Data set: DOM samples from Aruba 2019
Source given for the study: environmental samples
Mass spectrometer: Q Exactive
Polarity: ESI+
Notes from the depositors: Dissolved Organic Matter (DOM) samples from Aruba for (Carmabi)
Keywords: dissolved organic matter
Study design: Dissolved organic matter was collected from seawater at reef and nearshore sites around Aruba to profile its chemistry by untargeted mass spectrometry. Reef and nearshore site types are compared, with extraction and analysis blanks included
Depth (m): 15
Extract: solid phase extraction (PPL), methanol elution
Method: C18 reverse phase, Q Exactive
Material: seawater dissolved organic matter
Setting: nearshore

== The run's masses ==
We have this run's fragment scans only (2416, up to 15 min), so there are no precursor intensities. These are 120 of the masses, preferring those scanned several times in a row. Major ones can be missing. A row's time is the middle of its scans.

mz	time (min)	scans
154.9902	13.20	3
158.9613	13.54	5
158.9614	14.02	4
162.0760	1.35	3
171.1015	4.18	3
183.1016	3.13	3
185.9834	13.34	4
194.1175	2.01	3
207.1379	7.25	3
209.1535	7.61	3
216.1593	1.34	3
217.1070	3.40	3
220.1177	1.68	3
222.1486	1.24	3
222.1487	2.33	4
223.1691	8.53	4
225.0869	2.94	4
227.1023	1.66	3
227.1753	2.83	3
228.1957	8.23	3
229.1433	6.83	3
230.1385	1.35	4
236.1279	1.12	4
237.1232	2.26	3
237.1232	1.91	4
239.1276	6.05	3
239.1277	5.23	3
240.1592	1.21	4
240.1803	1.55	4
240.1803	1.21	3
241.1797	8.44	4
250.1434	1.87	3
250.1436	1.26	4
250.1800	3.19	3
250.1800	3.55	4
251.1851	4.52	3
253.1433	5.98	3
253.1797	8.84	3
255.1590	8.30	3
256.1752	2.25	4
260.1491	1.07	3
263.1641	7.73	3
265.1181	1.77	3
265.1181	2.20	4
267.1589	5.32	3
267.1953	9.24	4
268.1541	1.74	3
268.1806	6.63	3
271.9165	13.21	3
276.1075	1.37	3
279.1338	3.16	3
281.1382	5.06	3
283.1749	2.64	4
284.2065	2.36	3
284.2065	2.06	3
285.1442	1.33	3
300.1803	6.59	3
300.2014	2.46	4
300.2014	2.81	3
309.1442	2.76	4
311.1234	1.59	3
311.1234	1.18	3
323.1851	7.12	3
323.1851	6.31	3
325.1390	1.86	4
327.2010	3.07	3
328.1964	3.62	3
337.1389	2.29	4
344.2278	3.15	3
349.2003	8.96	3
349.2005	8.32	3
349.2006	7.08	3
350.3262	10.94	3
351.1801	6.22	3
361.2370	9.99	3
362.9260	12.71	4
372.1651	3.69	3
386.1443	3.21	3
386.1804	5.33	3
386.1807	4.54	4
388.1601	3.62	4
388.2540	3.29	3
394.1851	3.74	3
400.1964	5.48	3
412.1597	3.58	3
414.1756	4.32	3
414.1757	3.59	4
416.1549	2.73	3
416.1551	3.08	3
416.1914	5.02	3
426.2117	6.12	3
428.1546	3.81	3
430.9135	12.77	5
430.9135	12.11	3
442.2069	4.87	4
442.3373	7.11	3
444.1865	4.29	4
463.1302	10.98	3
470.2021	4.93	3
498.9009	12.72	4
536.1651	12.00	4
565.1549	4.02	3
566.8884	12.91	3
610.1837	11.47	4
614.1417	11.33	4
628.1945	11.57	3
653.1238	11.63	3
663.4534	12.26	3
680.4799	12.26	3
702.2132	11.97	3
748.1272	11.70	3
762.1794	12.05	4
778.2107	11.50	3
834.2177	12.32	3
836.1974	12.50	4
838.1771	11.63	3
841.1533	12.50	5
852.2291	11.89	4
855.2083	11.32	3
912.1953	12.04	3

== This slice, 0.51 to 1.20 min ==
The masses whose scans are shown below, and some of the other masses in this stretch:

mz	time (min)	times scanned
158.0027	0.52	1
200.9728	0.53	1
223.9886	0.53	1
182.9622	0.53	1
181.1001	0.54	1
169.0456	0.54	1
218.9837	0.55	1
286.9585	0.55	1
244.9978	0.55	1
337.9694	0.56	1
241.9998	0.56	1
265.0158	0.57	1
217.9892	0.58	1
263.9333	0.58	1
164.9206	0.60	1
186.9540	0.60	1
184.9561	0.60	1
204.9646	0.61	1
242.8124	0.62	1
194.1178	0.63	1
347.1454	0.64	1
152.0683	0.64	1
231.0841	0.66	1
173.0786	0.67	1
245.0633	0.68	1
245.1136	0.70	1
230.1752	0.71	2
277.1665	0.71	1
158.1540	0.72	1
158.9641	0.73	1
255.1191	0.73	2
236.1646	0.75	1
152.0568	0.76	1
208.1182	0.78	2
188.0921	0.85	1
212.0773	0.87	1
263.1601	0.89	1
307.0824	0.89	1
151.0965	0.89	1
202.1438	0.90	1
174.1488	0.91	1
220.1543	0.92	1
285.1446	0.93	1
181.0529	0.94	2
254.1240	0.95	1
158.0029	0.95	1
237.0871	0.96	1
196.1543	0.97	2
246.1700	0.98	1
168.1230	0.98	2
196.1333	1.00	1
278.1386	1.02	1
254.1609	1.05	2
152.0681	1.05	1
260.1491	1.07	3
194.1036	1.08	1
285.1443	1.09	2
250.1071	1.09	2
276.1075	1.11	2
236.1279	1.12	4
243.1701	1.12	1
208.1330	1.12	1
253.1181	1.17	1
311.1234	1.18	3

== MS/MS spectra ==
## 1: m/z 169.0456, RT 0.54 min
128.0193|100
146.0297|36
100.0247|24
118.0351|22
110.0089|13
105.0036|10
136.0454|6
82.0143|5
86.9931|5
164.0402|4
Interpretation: Probably not a sample metabolite as such: magnesium adduct ion, MgC5H9N2O3+. (p = 0.93)

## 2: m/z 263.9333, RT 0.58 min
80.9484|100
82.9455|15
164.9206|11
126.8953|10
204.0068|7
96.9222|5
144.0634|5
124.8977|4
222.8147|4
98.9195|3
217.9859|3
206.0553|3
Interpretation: Reads as inorganic or metal-containing ion. (p = 0.65)

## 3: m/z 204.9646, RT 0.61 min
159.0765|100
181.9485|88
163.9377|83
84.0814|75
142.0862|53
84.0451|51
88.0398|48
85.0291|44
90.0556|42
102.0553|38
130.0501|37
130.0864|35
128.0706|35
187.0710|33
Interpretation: No confident formula. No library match.

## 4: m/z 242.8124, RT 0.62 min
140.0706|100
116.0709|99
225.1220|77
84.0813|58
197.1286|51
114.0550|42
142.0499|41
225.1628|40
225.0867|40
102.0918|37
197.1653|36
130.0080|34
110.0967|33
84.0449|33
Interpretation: No confident formula. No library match.

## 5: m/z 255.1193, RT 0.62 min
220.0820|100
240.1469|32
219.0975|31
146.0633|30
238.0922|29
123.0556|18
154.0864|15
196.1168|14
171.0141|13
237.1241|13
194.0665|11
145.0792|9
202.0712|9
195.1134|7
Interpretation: Mass differences fit NH3 to 238.0922, H2O + NH3 to 220.0820. No confident formula. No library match.

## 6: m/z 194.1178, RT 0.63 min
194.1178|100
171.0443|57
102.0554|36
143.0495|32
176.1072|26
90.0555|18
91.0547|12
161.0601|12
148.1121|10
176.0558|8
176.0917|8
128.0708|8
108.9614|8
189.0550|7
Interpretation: Ion C11H16NO2+, likely [M+H]+ of C11H15NO2; structure open.

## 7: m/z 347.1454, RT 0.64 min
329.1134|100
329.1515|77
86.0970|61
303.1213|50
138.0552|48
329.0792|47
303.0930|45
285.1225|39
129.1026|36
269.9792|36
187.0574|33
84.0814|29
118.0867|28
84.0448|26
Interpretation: Low-mass fragments fit 138.0552 C7H8NO2+, 129.1026 C6H13N2O+, 118.0867 C5H12NO2+, 86.0970 C5H12N+, 84.0814 C5H10N+, 84.0448 C4H6NO+. Often a marker: 86.0970 (leucine or isoleucine immonium), 84.0814 (lysine or pipecolate immonium), 84.0448 (glutamate or glutamine fragment); isomers are possible. No confident formula. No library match.

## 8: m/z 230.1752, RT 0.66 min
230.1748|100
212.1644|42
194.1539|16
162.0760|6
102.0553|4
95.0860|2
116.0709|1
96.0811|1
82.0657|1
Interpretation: Ion C12H24NO3+, likely [M+H]+ of C12H23NO3; structure open. (p = 0.77).
Fragment ions: 230.1748: C12H24NO3+ (precursor); 212.1644: C12H22NO2+ (loss of H2O); 194.1539: C12H20NO+ (loss of 2 H2O); 102.0553: C4H8NO2+

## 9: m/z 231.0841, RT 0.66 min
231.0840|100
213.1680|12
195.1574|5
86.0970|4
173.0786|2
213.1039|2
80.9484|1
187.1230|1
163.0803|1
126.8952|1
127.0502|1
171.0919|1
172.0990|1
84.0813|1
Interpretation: Low-mass fragments fit 171.0919 C11H11N2+, 127.0502 C5H7N2O2+, 84.0813 C5H10N+. No confident formula. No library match.

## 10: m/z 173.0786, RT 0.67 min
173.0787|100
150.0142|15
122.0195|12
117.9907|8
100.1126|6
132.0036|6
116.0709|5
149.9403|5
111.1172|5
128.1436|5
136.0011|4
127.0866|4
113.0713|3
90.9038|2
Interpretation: Low-mass fragments fit 127.0866 C6H11N2O+, 116.0709 C5H10NO2+, 113.0713 C5H9N2O+. No confident formula. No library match.

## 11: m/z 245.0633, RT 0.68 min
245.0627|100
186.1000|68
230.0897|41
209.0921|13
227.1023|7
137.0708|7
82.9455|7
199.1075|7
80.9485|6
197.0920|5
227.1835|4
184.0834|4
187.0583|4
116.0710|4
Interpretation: Low-mass fragments fit 137.0708 C7H9N2O+. No confident formula. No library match.

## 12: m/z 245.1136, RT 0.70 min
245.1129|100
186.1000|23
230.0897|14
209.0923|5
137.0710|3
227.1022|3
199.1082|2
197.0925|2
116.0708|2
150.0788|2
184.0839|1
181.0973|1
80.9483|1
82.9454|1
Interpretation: Likely Palythine, COC1=C(NCC(=O)O)CC(O)(CO)CC1=N (C10H16N2O5, [M+H]+). (p = 0.77). Class: Carboxylic acids and derivatives.
Fragment ions: 245.1129: C10H17N2O5+ (precursor); 230.0897: C9H14N2O5+•; 227.1022: C10H15N2O4+ (loss of H2O); 209.0923: C10H13N2O3+ (loss of 2 H2O); 199.1082: C9H15N2O3+ (loss of CH2O2); 197.0925: C9H13N2O3+ (loss of CH4O2); 181.0973: C9H13N2O2+ (loss of CH2O2 + H2O); 137.0710: C7H9N2O+; 116.0708: C5H10NO2+
Possible structures for C10H16N2O5 [M+H]+ (probability): Palythine, COC1=C(NCC(=O)O)CC(O)(CO)CC1=N 0.77; other 0.23

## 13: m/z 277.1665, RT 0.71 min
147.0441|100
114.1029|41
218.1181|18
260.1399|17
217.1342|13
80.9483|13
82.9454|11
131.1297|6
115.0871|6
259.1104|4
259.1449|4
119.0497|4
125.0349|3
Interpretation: Formula C14H20N4O2, ion [M+H]+. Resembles Coumaroyl agmatine (NC(N)=NCCCCNC(=O)C=Cc1ccc(O)cc1) but not peak for peak; possibly an isomer. Belongs to Phenylpropanoids and polyketides > Cinnamic acids and derivatives.
Fragment ions: 260.1399: C14H18N3O2+ (loss of NH3); 218.1181: C13H16NO2+ (loss of CH5N3); 217.1342: C13H17N2O+ (loss of CH4N2O); 147.0441: C9H7O2+; 131.1297: C5H15N4+; 119.0497: C8H7O+; 115.0871: C5H11N2O+; 114.1029: C5H12N3+

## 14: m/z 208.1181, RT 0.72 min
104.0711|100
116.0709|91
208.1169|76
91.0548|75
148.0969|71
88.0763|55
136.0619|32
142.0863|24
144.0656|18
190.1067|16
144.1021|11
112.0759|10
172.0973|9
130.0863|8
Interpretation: Composition C8H18NO5+; not identified further. (p = 0.99).
Fragment ions: 208.1169: C8H18NO5+ (precursor); 172.0973: C8H14NO3+ (loss of 2 H2O); 148.0969: C6H14NO3+ (loss of C2H4O2); 144.1021: C7H14NO2+ (loss of CH2O2 + H2O); 144.0656: C6H10NO3+; 142.0863: C7H12NO2+; 130.0863: C6H12NO2+ (loss of C2H6O3); 116.0709: C5H10NO2+ (loss of C3H8O3); 112.0759: C6H10NO+; 104.0711: C4H10NO2+; 91.0548: C7H7+; 88.0763: C4H10NO+

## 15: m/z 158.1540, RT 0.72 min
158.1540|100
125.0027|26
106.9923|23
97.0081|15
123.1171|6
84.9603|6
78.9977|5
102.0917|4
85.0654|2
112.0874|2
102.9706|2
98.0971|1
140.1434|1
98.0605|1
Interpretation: Tentative composition C9H20NO+. A better scan would help confirm this.

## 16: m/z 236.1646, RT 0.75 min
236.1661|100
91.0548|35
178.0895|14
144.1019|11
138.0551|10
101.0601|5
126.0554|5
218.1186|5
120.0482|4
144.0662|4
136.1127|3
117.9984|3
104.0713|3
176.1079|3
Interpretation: Composition C14H22NO2+; not identified further. (p = 0.97).
Fragment ions: 236.1661: C14H22NO2+ (precursor); 176.1079: C11H14NO+ (loss of C3H8O); 144.1019: C7H14NO2+ (loss of C7H8); 138.0551: C7H8NO2+ (loss of C7H14); 136.1127: C9H14N+; 126.0554: C6H8NO2+; 104.0713: C4H10NO2+; 101.0601: C5H9O2+; 91.0548: C7H7+

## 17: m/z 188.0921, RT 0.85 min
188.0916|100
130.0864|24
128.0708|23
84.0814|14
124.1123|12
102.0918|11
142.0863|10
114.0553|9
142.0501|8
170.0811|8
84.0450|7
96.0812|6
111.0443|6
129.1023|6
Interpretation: Ion C8H14NO4+, likely [M+H]+ of C8H13NO4; structure open. (p = 0.77).
Fragment ions: 188.0916: C8H14NO4+ (precursor); 170.0811: C8H12NO3+ (loss of H2O); 142.0863: C7H12NO2+ (loss of CH2O2); 142.0501: C6H8NO3+ (loss of C2H6O); 130.0864: C6H12NO2+ (loss of C2H2O2); 128.0708: C6H10NO2+ (loss of C2H4O2); 114.0553: C5H8NO2+ (loss of C3H6O2); 111.0443: C6H7O2+ (loss of C2H7NO2); 102.0918: C5H12NO+ (loss of C3H2O3); 96.0812: C6H10N+ (loss of C2H4O4); 84.0814: C5H10N+; 84.0450: C4H6NO+

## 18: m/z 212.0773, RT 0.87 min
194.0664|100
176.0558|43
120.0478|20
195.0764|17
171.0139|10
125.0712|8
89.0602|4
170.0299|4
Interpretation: Mass differences fit H2O to 194.0664, 2 H2O to 176.0558. No confident formula. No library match.

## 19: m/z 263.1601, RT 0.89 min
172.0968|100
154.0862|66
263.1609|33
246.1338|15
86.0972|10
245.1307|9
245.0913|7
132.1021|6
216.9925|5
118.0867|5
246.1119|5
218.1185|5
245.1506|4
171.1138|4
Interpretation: Ion C11H23N2O5+, likely [M+H]+ of C11H22N2O5; structure open. (p = 0.83).
Fragment ions: 263.1609: C11H23N2O5+ (precursor); 246.1338: C11H20NO5+ (loss of NH3); 245.1506: C11H21N2O4+ (loss of H2O); 172.0968: C8H14NO3+ (loss of C3H9NO2); 154.0862: C8H12NO2+; 132.1021: C6H14NO2+; 118.0867: C5H12NO2+; 86.0972: C5H12N+

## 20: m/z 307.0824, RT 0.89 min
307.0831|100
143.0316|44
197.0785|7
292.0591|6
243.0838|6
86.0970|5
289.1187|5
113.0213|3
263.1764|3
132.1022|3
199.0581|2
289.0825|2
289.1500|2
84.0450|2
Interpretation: Low-mass fragments fit 132.1022 C6H14NO2+, 86.0970 C5H12N+. No confident formula. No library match.

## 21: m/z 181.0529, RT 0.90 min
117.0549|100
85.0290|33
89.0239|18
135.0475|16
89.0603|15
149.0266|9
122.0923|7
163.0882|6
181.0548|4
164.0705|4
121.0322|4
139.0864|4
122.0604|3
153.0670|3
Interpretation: Ion C6H13O4S+, likely [M+H]+ of C6H12O4S; structure open. (p = 0.90).
Fragment ions: 181.0548: C6H13O4S+ (precursor); 149.0266: C5H9O3S+ (loss of CH4O); 135.0475: C5H11O2S+ (loss of CH2O2); 117.0549: C5H9O3+ (loss of CH4OS); 89.0603: C4H9O2+ (loss of C2H4O2S); 89.0239: C3H5O3+ (loss of C3H8OS); 85.0290: C4H5O2+

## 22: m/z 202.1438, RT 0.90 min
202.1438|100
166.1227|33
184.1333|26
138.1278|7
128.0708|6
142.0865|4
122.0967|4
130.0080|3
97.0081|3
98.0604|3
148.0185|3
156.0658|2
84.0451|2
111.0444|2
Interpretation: Ion C10H20NO3+, likely [M+H]+ of C10H19NO3; structure open. (p = 0.89).
Fragment ions: 202.1438: C10H20NO3+ (precursor); 184.1333: C10H18NO2+ (loss of H2O); 166.1227: C10H16NO+ (loss of 2 H2O); 142.0865: C7H12NO2+ (loss of C3H8O); 138.1278: C9H16N+ (loss of CH2O2 + H2O); 128.0708: C6H10NO2+ (loss of C4H10O); 122.0967: C8H12N+; 111.0444: C6H7O2+; 98.0604: C5H8NO+; 84.0451: C4H6NO+

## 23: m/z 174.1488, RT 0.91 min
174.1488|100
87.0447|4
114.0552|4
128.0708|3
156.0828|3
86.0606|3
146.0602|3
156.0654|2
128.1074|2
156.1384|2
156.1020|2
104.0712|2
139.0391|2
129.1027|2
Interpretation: Ion C9H20NO2+, likely [M+H]+ of C9H19NO2; structure open.

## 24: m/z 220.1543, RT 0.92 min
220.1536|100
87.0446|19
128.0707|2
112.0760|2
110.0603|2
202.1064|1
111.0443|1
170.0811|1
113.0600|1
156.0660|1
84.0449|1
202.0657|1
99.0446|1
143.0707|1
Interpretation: Composition C10H22NO4+; not identified further. Another ion of the same compound would help confirm this. (p = 0.96).
Fragment ions: 220.1536: C10H22NO4+ (precursor); 143.0707: C7H11O3+; 113.0600: C6H9O2+; 112.0760: C6H10NO+; 111.0443: C6H7O2+; 110.0603: C6H8NO+; 99.0446: C5H7O2+; 87.0446: C4H7O2+; 84.0449: C4H6NO+

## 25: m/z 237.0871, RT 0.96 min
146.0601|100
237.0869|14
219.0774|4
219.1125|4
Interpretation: Composition C11H13N2O4+; not identified further. (p = 0.99).
Fragment ions: 237.0869: C11H13N2O4+ (precursor); 219.0774: C11H11N2O3+ (loss of H2O); 146.0601: C9H8NO+ (loss of C2H5NO3)
Possible structures for C11H12N2O4 [M+H]+ (probability): 3-(3-hydroxy-2-oxo-2,3-dihydro-1H-indol-3-yl)-alanine, NC(CC1(O)C(=O)Nc2ccccc21)C(=O)O 0.34; O=C(O)C(Cc1c[nH]c2ccc(O)cc12)NO 0.06; Formylkynurenine, NC(CC(=O)c1ccccc1NC=O)C(=O)O 0.04; other 0.56

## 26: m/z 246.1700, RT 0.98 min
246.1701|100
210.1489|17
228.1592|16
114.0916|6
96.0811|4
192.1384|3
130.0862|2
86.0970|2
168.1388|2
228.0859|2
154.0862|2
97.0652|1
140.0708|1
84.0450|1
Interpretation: Composition C12H24NO4+; not identified further. (p = 0.99).
Fragment ions: 246.1701: C12H24NO4+ (precursor); 228.1592: C12H22NO3+ (loss of H2O); 210.1489: C12H20NO2+ (loss of 2 H2O); 192.1384: C12H18NO+ (loss of 3 H2O); 168.1388: C10H18NO+ (loss of C2H6O3); 130.0862: C6H12NO2+; 114.0916: C6H12NO+; 97.0652: C6H9O+; 96.0811: C6H10N+; 86.0970: C5H12N+; 84.0450: C4H6NO+

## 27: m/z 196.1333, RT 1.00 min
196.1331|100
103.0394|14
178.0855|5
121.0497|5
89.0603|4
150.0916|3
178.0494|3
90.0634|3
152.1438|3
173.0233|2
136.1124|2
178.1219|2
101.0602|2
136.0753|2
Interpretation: Composition C11H18NO2+; not identified further.

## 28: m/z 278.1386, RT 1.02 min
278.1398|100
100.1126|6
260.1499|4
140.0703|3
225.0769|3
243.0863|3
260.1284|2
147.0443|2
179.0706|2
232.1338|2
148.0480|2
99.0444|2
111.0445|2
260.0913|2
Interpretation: Composition C15H20NO4+; not identified further. (p = 0.98).
Fragment ions: 278.1398: C15H20NO4+ (precursor); 260.1284: C15H18NO3+ (loss of H2O); 232.1338: C14H18NO2+ (loss of CH2O2); 179.0706: C10H11O3+ (loss of C5H9NO); 147.0443: C9H7O2+; 140.0703: C7H10NO2+; 111.0445: C6H7O2+; 100.1126: C6H14N+; 99.0444: C5H7O2+

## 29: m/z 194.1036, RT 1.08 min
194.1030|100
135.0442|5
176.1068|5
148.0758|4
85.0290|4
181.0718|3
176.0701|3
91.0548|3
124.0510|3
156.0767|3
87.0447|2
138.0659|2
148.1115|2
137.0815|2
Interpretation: Tentative composition C8H12N5O+. The call may need more than this one scan.

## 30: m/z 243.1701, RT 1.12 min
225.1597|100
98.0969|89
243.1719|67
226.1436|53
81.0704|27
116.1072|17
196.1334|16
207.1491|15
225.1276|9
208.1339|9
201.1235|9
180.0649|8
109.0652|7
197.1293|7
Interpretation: Composition C12H23N2O3+; not identified further. (p = 0.99).
Fragment ions: 243.1719: C12H23N2O3+ (precursor); 226.1436: C12H20NO3+ (loss of NH3); 225.1597: C12H21N2O2+ (loss of H2O); 208.1339: C12H18NO2+ (loss of H2O + NH3); 207.1491: C12H19N2O+ (loss of 2 H2O); 201.1235: C9H17N2O3+ (loss of C3H6); 197.1293: C10H17N2O2+ (loss of C2H6O); 196.1334: C11H18NO2+ (loss of CH5NO); 116.1072: C6H14NO+; 109.0652: C7H9O+; 98.0969: C6H12N+; 81.0704: C6H9+

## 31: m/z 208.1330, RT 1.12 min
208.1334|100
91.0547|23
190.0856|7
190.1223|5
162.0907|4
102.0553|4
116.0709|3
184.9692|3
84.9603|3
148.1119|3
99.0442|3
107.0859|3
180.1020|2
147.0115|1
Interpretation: Composition C12H18NO2+; not identified further. (p = 0.98).
Fragment ions: 208.1334: C12H18NO2+ (precursor); 190.1223: C12H16NO+ (loss of H2O); 180.1020: C10H14NO2+ (loss of C2H4); 162.0907: C10H12NO+ (loss of C2H6O); 148.1119: C10H14N+ (loss of C2H4O2); 116.0709: C5H10NO2+ (loss of C7H8); 107.0859: C8H11+; 102.0553: C4H8NO2+; 99.0442: C5H7O2+; 91.0547: C7H7+

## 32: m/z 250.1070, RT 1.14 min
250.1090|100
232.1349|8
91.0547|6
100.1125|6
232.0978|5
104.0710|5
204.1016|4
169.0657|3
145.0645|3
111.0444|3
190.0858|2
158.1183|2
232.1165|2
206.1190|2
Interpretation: Tentative composition C13H16NO4+. (p = 0.81).
Fragment ions: 250.1090: C13H16NO4+ (precursor); 232.0978: C13H14NO3+ (loss of H2O); 204.1016: C12H14NO2+ (loss of CH2O2); 190.0858: C11H12NO2+ (loss of C2H4O2); 169.0657: C12H9O+; 145.0645: C10H9O+; 111.0444: C6H7O2+; 104.0710: C4H10NO2+; 91.0547: C7H7+

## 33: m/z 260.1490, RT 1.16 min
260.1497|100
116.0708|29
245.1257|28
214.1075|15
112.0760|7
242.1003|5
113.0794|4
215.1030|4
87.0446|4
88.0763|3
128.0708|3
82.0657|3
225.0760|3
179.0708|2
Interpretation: Composition C12H22NO5+; not identified further. (p = 0.99).
Fragment ions: 260.1497: C12H22NO5+ (precursor); 214.1075: C10H16NO4+ (loss of C2H6O); 179.0708: C10H11O3+; 128.0708: C6H10NO2+; 116.0708: C5H10NO2+; 112.0760: C6H10NO+; 88.0763: C4H10NO+; 87.0446: C4H7O2+; 82.0657: C5H8N+

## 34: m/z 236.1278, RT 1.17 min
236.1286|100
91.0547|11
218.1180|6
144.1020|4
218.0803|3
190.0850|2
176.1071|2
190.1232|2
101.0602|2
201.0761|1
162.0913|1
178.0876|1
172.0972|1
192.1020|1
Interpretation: Composition C13H18NO3+; not identified further. (p = 1.00).
Fragment ions: 236.1286: C13H18NO3+ (precursor); 218.1180: C13H16NO2+ (loss of H2O); 192.1020: C11H14NO2+ (loss of C2H4O); 190.1232: C12H16NO+ (loss of CH2O2); 178.0876: C10H12NO2+ (loss of C3H6O); 176.1071: C11H14NO+ (loss of C2H4O2); 172.0972: C8H14NO3+ (loss of C5H4); 162.0913: C10H12NO+ (loss of C3H6O2); 144.1020: C7H14NO2+ (loss of C6H4O); 101.0602: C5H9O2+; 91.0547: C7H7+

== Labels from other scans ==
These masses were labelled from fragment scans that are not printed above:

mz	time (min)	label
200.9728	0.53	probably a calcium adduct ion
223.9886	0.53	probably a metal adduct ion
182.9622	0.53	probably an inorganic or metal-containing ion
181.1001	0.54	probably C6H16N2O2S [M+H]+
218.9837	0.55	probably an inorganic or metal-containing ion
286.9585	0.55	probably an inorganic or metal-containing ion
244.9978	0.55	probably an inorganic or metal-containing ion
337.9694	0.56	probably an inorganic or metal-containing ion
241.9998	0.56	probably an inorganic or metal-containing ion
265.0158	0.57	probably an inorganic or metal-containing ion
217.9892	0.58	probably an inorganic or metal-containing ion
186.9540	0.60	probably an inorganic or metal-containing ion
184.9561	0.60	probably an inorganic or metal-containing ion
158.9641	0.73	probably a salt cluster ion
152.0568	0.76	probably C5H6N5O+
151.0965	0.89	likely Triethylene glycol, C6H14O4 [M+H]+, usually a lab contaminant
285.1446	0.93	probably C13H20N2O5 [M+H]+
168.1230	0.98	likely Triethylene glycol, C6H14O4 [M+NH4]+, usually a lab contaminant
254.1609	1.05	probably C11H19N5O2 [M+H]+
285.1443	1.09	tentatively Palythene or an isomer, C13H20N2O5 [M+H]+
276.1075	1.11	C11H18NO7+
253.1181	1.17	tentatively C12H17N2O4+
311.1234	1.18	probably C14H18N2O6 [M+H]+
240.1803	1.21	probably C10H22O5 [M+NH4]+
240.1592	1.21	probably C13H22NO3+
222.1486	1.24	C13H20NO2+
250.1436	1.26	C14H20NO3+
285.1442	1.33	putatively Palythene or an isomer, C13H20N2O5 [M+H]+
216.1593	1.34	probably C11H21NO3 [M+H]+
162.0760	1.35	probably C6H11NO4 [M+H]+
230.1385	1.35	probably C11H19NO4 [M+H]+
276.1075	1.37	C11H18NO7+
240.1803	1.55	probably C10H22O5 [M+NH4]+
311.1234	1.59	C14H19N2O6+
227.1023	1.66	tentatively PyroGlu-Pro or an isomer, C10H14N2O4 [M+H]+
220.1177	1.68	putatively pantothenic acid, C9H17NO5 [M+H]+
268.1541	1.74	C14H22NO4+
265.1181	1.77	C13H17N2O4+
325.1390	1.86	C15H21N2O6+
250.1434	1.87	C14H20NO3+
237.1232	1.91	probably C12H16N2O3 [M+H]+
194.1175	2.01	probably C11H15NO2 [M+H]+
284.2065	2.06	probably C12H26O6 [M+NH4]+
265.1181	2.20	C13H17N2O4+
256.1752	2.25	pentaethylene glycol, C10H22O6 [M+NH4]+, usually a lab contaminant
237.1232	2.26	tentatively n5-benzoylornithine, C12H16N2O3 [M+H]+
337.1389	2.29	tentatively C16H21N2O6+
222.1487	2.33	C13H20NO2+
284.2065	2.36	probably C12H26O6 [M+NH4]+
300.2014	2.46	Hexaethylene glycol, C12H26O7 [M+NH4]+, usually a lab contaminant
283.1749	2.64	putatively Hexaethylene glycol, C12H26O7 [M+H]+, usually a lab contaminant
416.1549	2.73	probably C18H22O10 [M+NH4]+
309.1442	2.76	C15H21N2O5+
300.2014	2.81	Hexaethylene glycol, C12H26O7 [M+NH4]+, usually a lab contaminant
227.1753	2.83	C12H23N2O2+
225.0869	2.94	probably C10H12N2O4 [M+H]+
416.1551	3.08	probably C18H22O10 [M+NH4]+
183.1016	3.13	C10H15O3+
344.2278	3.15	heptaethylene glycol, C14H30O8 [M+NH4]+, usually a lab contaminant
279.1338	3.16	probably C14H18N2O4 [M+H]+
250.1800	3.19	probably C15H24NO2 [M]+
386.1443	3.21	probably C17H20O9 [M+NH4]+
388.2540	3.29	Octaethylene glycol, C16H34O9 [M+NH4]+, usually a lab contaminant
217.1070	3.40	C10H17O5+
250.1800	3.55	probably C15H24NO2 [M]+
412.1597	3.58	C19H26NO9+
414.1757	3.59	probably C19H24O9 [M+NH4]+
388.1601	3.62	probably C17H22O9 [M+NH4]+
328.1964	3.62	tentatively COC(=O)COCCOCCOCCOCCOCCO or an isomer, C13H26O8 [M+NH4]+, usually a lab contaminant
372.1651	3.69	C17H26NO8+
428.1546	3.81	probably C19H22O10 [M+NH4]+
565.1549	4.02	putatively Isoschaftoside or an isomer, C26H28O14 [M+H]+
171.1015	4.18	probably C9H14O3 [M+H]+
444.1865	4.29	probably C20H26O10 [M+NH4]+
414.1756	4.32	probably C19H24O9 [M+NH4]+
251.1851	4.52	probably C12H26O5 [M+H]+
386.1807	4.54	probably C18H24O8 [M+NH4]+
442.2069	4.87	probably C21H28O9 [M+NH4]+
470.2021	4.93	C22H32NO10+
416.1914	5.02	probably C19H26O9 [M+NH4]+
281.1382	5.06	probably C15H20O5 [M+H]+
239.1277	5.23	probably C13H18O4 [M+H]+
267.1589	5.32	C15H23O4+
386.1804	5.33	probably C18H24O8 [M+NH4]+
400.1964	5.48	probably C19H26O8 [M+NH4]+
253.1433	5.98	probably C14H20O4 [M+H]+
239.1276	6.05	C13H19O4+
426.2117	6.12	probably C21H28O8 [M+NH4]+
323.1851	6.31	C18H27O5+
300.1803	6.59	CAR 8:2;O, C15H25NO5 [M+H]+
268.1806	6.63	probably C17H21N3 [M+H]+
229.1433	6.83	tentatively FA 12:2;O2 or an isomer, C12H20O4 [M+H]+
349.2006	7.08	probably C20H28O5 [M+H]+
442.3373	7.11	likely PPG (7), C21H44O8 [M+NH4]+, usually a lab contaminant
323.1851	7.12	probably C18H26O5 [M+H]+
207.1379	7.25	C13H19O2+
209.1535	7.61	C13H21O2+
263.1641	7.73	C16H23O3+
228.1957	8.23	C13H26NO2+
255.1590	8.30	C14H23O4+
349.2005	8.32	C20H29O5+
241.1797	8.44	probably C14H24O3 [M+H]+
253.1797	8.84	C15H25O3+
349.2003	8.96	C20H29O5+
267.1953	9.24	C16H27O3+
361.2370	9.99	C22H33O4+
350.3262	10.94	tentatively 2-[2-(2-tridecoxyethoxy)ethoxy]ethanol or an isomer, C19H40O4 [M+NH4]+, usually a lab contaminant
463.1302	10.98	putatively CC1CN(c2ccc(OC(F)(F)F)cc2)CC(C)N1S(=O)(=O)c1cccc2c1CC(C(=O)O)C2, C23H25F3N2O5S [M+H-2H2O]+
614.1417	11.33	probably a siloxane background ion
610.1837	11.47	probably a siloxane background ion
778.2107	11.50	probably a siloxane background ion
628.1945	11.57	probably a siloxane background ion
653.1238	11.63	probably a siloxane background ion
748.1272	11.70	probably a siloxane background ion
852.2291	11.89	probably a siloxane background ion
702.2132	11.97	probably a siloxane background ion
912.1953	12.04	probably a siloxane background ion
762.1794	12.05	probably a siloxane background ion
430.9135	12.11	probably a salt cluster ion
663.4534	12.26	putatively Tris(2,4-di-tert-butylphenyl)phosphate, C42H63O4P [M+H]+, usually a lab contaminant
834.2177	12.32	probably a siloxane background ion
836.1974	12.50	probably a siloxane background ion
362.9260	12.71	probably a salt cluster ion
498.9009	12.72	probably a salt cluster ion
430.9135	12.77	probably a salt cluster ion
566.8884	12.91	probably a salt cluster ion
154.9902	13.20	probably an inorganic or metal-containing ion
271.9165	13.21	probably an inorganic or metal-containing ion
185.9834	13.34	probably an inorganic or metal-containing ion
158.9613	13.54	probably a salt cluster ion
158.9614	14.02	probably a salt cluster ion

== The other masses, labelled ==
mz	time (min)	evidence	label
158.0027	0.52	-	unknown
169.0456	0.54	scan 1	probably a magnesium adduct ion
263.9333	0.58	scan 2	probably an inorganic or metal-containing ion
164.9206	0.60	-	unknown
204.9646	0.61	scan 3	unknown
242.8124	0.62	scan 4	unknown
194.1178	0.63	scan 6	probably C11H15NO2 [M+H]+
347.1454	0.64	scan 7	unknown
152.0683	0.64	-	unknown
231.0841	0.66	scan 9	unknown
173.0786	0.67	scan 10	unknown
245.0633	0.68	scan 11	unknown
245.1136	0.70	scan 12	likely Palythine, C10H16N2O5 [M+H]+
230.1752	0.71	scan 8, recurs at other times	probably C12H23NO3 [M+H]+ (perhaps background, or a peak's tail)
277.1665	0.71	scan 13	tentatively Coumaroyl agmatine or an isomer, C14H20N4O2 [M+H]+
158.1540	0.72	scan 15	tentatively C9H20NO+
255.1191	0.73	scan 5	unknown
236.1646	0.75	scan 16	C14H22NO2+
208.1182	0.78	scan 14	C8H18NO5+
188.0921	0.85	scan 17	probably C8H13NO4 [M+H]+
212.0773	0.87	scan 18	unknown
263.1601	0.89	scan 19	probably C11H22N2O5 [M+H]+
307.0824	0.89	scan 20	unknown
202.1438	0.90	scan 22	probably C10H19NO3 [M+H]+
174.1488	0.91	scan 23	probably C9H19NO2 [M+H]+
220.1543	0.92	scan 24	probably C10H22NO4+
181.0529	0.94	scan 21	probably C6H12O4S [M+H]+
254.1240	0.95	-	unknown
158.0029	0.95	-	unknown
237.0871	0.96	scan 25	C11H13N2O4+
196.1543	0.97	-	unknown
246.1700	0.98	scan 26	C12H24NO4+
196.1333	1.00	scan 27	probably C11H18NO2+
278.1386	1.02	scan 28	C15H20NO4+
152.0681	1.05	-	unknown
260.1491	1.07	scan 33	C12H22NO5+
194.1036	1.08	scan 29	tentatively C8H12N5O+
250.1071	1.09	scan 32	tentatively C13H16NO4+
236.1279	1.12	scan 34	C13H18NO3+
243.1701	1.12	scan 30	C12H23N2O3+
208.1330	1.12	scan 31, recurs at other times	C12H18NO2+ (perhaps background, or a peak's tail)
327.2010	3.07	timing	probably [M+H]+ of the molecule that gives 344.2278 (heptaethylene glycol), usually a lab contaminant
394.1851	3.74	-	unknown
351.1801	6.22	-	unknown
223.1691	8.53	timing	probably [M+H-H2O]+ of the molecule that gives 241.1797 (C14H24O3)
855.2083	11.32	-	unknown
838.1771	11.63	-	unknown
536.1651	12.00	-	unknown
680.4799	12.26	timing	probably [M+NH4]+ of the molecule that gives 663.4534 (putatively Tris(2,4-di-tert-butylphenyl)phosphate), usually a lab contaminant
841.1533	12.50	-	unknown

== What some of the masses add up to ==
- At 3.15 min, 2 masses probably come from one molecule, heptaethylene glycol (C14H30O8), usually a lab contaminant: 344.2278 [M+NH4]+ and 327.2010 [M+H]+.
- At 8.44 min, 2 masses probably come from one molecule, C14H24O3: 241.1797 [M+H]+ and 223.1691 [M+H-H2O]+.
- At 12.26 min, 2 masses probably come from one molecule, putatively Tris(2,4-di-tert-butylphenyl)phosphate (C42H63O4P), usually a lab contaminant: 663.4534 [M+H]+ and 680.4799 [M+NH4]+.